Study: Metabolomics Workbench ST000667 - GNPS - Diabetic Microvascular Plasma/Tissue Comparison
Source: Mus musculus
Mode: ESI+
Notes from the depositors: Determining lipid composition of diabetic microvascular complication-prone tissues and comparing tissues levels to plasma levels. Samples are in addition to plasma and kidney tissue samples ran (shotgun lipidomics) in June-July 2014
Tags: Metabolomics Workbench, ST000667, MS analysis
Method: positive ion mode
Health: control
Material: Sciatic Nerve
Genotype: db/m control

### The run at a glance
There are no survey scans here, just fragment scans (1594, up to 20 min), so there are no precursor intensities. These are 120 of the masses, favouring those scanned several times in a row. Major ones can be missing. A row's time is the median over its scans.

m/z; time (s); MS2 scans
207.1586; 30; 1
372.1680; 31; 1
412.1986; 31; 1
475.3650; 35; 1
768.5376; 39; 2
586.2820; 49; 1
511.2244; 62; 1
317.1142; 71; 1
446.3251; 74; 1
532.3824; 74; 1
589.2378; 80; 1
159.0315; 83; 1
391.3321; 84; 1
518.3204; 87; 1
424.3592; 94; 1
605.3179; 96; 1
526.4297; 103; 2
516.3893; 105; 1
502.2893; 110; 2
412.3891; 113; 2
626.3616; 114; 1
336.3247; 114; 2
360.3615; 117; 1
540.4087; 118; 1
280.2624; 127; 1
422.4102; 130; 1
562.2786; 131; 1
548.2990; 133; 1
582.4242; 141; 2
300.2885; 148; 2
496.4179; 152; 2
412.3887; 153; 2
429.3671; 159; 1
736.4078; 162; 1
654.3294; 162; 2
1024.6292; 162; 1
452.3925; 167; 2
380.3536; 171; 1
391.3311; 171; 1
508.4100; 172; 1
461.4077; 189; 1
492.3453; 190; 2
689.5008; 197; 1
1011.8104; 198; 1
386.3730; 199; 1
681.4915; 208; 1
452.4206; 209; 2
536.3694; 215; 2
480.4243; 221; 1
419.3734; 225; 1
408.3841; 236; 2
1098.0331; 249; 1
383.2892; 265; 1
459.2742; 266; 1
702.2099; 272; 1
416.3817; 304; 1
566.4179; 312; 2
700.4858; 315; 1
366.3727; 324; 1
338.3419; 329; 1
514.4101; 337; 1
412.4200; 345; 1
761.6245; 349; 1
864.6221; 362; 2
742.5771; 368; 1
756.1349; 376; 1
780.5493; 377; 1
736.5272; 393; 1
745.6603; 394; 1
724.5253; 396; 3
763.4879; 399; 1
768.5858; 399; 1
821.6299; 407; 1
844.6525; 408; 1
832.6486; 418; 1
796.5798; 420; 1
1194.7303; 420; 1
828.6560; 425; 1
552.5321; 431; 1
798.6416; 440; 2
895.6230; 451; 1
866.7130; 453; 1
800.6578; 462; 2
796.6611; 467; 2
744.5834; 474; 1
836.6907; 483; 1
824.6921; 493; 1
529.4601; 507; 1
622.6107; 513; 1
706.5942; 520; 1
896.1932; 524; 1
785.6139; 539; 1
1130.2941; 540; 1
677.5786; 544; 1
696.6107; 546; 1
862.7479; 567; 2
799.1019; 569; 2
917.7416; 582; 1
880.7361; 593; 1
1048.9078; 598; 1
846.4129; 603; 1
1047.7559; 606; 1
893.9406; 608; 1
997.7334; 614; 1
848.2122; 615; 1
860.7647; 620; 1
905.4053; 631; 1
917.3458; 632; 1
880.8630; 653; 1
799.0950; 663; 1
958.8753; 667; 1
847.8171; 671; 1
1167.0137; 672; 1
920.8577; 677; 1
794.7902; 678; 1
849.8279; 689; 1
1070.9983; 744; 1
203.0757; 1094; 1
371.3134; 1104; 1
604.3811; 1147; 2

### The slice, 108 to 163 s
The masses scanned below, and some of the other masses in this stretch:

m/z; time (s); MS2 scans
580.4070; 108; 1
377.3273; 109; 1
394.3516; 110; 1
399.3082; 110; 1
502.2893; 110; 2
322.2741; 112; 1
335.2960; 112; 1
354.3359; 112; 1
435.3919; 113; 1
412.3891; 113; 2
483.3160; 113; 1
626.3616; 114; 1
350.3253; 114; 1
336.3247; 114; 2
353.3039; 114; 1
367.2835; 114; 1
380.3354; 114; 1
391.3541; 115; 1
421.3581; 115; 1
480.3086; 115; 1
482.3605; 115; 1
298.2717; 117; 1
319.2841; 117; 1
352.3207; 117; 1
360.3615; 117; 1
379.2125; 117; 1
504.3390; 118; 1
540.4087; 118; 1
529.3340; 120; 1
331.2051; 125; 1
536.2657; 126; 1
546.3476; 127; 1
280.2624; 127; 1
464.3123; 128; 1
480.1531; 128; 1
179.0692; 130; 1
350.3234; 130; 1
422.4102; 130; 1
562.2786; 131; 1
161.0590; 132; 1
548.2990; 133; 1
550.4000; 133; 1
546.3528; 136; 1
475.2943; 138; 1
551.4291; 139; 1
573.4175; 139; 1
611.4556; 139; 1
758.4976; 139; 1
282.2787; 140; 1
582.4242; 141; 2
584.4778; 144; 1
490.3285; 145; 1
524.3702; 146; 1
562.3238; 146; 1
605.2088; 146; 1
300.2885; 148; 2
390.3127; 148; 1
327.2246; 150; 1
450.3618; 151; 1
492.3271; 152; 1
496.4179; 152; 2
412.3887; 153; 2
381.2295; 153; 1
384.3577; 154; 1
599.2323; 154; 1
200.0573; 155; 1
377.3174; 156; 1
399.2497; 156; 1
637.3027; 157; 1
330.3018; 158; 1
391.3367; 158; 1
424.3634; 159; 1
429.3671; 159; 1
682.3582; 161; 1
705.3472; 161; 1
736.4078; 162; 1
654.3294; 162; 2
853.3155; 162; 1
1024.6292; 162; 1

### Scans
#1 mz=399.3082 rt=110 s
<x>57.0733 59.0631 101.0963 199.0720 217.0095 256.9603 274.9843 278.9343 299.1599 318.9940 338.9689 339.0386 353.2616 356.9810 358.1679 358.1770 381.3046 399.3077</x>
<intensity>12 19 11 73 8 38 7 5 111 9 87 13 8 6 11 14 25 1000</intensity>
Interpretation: Ion formula C21H44NaO5+; adduct and structure open. Another ion of the same compound would help confirm this.

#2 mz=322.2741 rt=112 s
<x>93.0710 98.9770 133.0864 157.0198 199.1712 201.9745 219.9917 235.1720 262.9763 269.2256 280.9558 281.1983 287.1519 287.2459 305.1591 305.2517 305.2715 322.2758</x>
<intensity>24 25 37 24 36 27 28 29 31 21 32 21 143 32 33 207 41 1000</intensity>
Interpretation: Tentative composition C20H36NO2+.

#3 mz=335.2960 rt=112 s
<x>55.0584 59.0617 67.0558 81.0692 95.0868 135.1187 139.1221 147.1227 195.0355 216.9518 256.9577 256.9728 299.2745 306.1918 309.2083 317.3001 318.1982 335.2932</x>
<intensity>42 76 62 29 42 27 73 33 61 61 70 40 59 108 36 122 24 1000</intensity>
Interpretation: Fragments with one fitting formula: 81.0692 C6H9+.

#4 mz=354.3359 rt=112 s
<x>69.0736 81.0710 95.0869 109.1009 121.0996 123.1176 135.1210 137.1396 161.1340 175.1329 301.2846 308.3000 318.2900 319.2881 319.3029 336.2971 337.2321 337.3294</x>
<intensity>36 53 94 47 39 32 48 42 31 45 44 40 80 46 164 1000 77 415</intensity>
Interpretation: Tentative composition C22H44NO2+. Much of the strong signal is not assigned to this ion.

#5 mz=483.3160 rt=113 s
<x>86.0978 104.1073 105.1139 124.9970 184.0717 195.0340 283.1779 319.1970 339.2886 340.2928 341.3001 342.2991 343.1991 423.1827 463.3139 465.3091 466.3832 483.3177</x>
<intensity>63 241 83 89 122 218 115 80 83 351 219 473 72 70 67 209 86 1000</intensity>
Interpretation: Precursor loses H2O to 465.3091, HF to 463.3139, C2H8NO4P to 342.2991. Fragments with one fitting formula: 105.1139 C3H13N4+, 104.1073 C5H14NO+. Commonly read as 104.1073 (choline), though other structures fit.

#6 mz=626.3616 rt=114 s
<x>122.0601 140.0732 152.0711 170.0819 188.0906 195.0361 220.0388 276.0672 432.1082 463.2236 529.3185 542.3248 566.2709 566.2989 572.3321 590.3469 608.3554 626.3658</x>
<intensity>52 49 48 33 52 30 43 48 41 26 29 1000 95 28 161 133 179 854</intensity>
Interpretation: Precursor loses H2O to 608.3554, 3 H2O to 572.3321.

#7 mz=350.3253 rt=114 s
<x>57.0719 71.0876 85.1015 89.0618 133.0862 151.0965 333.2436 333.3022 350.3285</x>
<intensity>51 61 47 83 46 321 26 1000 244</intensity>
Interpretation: Tentatively 2-[2-(2-tridecoxyethoxy)ethoxy]ethanol, CCCCCCCCCCCCCOCCOCCOCCO or a related isomer (C19H40O4, [M+NH4]+). Confidence 0.51.
Structure candidates for C19H40O4 [M+NH4]+, most likely first: 2-[2-(2-tridecoxyethoxy)ethoxy]ethanol, CCCCCCCCCCCCCOCCOCCOCCO, p=35%; 2-[2-[2-(11-methyldodecoxy)ethoxy]ethoxy]ethanol, CC(C)CCCCCCCCCCOCCOCCOCCO, p=5%; none of these, p=60%
Peak assignments: 85.1015 C6H13+; 151.0965 C6H15O4+; 333.3022 C19H41O4+; 350.3285 precursor

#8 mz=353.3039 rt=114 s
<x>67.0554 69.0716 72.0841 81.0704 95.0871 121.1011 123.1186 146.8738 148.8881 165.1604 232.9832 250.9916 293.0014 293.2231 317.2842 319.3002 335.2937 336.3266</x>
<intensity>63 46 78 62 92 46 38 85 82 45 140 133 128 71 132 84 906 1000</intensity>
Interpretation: Precursor loses H2O to 335.2937, 2 H2O to 317.2842. Fragments with one fitting formula: 81.0704 C6H9+.

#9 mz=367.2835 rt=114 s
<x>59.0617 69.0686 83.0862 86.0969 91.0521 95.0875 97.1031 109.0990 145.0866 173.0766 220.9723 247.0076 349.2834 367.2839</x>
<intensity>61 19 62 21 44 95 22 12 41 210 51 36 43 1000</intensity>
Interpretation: Fragments with one fitting formula: 145.0866 C7H13O3+, 86.0969 C5H12N+, 83.0862 C6H11+.

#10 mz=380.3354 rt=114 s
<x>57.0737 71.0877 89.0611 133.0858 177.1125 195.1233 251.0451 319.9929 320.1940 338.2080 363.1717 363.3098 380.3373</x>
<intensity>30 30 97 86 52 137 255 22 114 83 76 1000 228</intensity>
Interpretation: Likely 3,6,9,12-Tetraoxatetracosan-1-ol, CCCCCCCCCCCCOCCOCCOCCOCCO or a close isomer (C20H42O5, [M+NH4]+). Confidence 0.76. Likely class: Organooxygen compounds.
Peak assignments: 195.1233 C8H19O5+; 363.3098 C20H43O5+; 380.3373 precursor

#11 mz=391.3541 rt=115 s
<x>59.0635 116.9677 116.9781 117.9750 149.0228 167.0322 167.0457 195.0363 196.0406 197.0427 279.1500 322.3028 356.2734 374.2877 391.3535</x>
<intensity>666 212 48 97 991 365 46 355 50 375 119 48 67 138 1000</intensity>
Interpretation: Tentative composition C21H47N2O4+. Another ion of the same compound would help confirm this.

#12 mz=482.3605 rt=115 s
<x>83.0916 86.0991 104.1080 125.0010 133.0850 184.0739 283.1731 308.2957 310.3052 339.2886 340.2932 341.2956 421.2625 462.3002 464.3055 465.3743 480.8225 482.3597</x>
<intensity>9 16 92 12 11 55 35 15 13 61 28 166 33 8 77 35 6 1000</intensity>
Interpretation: A weak lead: LPC O-16:0, C24H52NO6P, [M+H]+. Confidence 0.68.
Peak assignments: 104.1080 C5H14NO+; 184.0739 C5H15NO4P+; 339.2886 C21H39O3+; 482.3597 precursor

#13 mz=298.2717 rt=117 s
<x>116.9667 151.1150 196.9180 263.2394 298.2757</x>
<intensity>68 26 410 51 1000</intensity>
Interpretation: Tentative composition C18H36NO2+. This scan alone may not settle the call.

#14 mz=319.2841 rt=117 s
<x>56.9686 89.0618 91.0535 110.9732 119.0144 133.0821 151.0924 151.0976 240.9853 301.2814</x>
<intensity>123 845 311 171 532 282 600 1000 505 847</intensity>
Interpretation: Tentative composition C18H39O4+.

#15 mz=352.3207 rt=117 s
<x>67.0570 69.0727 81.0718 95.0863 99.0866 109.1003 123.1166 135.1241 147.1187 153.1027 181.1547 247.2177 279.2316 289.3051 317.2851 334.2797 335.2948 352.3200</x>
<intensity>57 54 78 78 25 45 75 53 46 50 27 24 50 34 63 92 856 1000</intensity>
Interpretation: Ion formula C22H42NO2+; adduct and structure open. This scan alone may not settle the call. Confidence 0.98.
Peak assignments: 95.0863 C7H11+; 109.1003 C8H13+; 123.1166 C9H15+; 279.2316 C18H31O2+; 317.2851 C22H37O+; 335.2948 C22H39O2+; 352.3200 precursor

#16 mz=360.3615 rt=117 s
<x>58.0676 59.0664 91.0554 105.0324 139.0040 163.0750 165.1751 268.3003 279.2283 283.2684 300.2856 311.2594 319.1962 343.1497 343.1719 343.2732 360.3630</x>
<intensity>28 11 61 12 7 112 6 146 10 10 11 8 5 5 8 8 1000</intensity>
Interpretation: [M]+ of C25H46N: Cetalkonium, CCCCCCCCCCCCCCCC[N+](C)(C)Cc1ccccc1, or an isomer much like it.

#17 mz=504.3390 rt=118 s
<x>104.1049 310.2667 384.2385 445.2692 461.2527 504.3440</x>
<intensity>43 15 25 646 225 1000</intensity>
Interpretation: Comes out with scan 12, and the two masses fit one molecule, C24H52NO6P, as [M+H]+ there and [M+Na]+ here. A weak lead: LPC O-16:0, C24H52NO6P, [M+Na]+. Another ion of the same compound would help confirm this. Confidence 0.62.
Peak assignments: 445.2692 C21H43NaO6P+; 504.3440 precursor

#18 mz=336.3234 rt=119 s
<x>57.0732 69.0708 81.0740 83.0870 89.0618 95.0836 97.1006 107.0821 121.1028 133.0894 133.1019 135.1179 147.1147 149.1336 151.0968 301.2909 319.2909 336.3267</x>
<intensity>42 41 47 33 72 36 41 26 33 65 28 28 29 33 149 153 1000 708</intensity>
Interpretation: Tentative composition C22H42NO+. Much of the strong signal is not assigned to this ion.

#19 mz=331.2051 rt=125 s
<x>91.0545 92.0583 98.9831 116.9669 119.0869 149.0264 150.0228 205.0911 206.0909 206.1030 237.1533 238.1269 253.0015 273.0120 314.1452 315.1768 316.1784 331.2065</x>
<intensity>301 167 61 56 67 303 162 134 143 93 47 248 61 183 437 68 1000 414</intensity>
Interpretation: Ion formula C24H27O+; adduct and structure open. Another ion of the same compound would help confirm this. Much of the strong signal is not assigned to this ion.

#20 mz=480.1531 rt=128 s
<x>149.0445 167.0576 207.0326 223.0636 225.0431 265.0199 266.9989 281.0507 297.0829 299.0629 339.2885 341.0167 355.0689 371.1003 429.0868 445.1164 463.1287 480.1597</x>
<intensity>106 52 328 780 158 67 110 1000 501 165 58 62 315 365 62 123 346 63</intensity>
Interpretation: Precursor loses NH3 to 463.1287, H2O + NH3 to 445.1164.

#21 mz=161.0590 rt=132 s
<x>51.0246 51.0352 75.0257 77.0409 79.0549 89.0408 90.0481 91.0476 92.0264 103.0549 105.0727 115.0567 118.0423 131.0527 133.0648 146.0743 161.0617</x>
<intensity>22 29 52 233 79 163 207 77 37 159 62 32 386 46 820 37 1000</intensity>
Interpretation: Precursor loses CO to 133.0648. Tentative formulas, best first: C10H9O2+, score 0.91. Assuming C10H9O2+: assigned ions: 133.0648 C9H9O+, 103.0549 C8H7+, 79.0549 C6H7+.

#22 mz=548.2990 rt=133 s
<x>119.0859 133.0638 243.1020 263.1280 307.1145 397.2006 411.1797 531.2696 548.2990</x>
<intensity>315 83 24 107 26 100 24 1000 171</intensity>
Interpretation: Fragments with one fitting formula: 119.0859 C9H11+. Tentative formulas, best first: C31H41F3NO4+, score 0.14.

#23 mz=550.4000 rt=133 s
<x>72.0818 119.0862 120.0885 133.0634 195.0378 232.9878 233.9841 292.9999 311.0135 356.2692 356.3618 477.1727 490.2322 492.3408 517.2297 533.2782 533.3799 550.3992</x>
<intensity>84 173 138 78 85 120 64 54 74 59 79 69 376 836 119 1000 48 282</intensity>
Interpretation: Fragments with one fitting formula: 119.0862 C9H11+, 72.0818 C4H10N+.

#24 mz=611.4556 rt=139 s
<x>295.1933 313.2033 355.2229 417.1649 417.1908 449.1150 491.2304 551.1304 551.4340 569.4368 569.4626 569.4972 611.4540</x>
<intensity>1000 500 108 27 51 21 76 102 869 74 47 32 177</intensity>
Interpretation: Tentative formulas, best first: C41H59N2O2+, score 0.11.

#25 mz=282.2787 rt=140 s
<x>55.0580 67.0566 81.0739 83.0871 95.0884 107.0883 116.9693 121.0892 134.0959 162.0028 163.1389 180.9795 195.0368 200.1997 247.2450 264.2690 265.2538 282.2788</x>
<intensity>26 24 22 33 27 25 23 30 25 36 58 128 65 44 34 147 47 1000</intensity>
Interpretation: Tentative composition C18H36NO+.

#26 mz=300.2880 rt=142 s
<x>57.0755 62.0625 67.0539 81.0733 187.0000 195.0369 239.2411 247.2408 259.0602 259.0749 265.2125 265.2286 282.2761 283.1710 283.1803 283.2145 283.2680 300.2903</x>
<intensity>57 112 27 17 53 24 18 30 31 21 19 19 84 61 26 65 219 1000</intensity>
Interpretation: Ion formula C18H38NO2+; adduct and structure open. This scan alone may not settle the call.

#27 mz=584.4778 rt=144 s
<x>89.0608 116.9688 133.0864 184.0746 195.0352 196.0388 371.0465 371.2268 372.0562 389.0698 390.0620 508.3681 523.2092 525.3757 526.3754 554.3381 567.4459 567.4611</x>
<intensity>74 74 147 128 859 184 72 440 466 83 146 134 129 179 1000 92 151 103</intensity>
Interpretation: Fragments with one fitting formula: 133.0864 C6H13O3+, 89.0608 C4H9O2+.

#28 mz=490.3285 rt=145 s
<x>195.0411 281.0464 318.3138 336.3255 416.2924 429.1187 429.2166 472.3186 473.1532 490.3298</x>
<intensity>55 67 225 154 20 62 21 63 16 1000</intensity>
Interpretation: Precursor loses H2O to 472.3186. Tentative formulas, best first: C25H49NO6P+, score 0.82. Top candidate: [M+H]+ of C25H48NO6P. Assuming C25H49NO6P+: fragments: 472.3186 C25H47NO5P+, 416.2924 C22H43NO4P+, 336.3255 C22H42NO+, 318.3138 C22H40N+, 195.0411 C6H12O5P+.

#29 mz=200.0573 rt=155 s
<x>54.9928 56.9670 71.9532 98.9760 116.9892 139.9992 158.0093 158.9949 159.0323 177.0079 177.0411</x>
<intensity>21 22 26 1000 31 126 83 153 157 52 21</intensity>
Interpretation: Probably not a sample metabolite as such: calcium adduct ion, CaC7H14NO3+. Confidence 0.58.

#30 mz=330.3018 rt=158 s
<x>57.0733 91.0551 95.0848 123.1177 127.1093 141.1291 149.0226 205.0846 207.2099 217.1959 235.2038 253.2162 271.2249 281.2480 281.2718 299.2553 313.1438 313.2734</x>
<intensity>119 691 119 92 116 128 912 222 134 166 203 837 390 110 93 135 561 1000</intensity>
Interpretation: Tentative composition C19H40NO3+. Confidence 0.72.
Peak assignments: 91.0551 C7H7+; 95.0848 C7H11+; 123.1177 C9H15+; 217.1959 C16H25+; 253.2162 C16H29O2+; 281.2480 C18H33O2+; 313.2734 C19H37O3+

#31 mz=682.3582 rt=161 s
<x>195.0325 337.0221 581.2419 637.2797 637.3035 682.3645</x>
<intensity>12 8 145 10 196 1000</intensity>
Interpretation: Precursor loses C2H7N to 637.3035. Tentative formulas, best first: C35H56NO10S+, score 0.12.

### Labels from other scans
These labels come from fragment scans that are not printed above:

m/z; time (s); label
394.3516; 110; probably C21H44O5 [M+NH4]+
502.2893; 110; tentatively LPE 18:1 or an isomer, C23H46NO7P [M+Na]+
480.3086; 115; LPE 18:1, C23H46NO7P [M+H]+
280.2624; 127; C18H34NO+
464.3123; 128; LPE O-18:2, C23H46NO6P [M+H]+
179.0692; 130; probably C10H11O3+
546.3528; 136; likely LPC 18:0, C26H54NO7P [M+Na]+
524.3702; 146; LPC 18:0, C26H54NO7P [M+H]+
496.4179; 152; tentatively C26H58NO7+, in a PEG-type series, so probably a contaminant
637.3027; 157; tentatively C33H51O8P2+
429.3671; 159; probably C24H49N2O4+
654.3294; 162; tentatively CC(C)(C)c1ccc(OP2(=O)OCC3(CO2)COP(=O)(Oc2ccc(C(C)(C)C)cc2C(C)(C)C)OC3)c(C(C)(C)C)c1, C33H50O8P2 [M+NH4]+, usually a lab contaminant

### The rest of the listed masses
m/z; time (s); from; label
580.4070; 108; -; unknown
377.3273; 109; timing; probably [M+H]+ of the molecule that gives 394.3516 (C21H44O5)
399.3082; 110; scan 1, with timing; probably [M+Na]+ of the molecule that gives 394.3516 (C21H44O5)
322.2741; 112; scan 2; tentatively C20H36NO2+
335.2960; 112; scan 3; unknown
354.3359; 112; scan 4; tentatively C22H44NO2+ (the spectrum may be mixed)
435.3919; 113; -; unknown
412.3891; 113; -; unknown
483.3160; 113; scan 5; unknown
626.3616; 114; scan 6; unknown
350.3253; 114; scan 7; tentatively 2-[2-(2-tridecoxyethoxy)ethoxy]ethanol or an isomer, C19H40O4 [M+NH4]+, usually a lab contaminant
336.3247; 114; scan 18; tentatively C22H42NO+ (the spectrum may be mixed)
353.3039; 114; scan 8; unknown
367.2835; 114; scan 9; unknown
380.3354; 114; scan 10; likely 3,6,9,12-Tetraoxatetracosan-1-ol or an isomer, C20H42O5 [M+NH4]+, usually a lab contaminant
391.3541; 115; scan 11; tentatively C21H47N2O4+
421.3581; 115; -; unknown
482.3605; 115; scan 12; tentatively LPC O-16:0, C24H52NO6P [M+H]+
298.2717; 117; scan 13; tentatively C18H36NO2+
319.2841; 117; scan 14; tentatively C18H39O4+
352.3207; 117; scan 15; probably C22H42NO2+
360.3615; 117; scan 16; likely Cetalkonium or an isomer, C25H46N [M]+, usually a lab contaminant
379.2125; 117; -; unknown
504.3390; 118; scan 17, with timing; probably [M+Na]+ of the molecule that gives 482.3605 (tentatively LPC O-16:0)
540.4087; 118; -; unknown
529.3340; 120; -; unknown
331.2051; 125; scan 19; probably C24H27O+ (the spectrum may be mixed)
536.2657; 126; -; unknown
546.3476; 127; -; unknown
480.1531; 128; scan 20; unknown
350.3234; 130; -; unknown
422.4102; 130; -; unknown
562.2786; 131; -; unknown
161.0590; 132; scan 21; unknown
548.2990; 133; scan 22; unknown
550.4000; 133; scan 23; unknown
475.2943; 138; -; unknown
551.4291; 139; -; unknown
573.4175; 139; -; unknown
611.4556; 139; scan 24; unknown
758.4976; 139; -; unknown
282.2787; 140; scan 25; tentatively C18H36NO+
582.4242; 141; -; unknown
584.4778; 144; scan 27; unknown
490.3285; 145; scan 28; unknown
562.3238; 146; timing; probably [M+K]+ of the molecule that gives 524.3702 (LPC 18:0)
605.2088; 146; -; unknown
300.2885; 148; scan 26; probably C18H38NO2+
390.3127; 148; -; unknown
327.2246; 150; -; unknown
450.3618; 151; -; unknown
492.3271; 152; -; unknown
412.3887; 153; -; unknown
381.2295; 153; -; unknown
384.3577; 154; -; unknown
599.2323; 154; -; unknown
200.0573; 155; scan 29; probably a calcium adduct ion
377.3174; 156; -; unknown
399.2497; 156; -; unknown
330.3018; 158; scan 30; tentatively C19H40NO3+
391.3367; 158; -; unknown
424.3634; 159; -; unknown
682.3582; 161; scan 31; unknown
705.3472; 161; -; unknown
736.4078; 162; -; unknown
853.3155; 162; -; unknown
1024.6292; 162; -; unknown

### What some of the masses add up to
- At 110 s, 3 masses probably come from one molecule, C21H44O5: 394.3516 [M+NH4]+, 377.3273 [M+H]+ and 399.3082 [M+Na]+.
- At 115 s, 2 masses probably come from one molecule, tentatively LPC O-16:0 (C24H52NO6P): 482.3605 [M+H]+ and 504.3390 [M+Na]+.
- At 146 s, 2 masses probably come from one molecule, LPC 18:0 (C26H54NO7P): 524.3702 [M+H]+ and 562.3238 [M+K]+.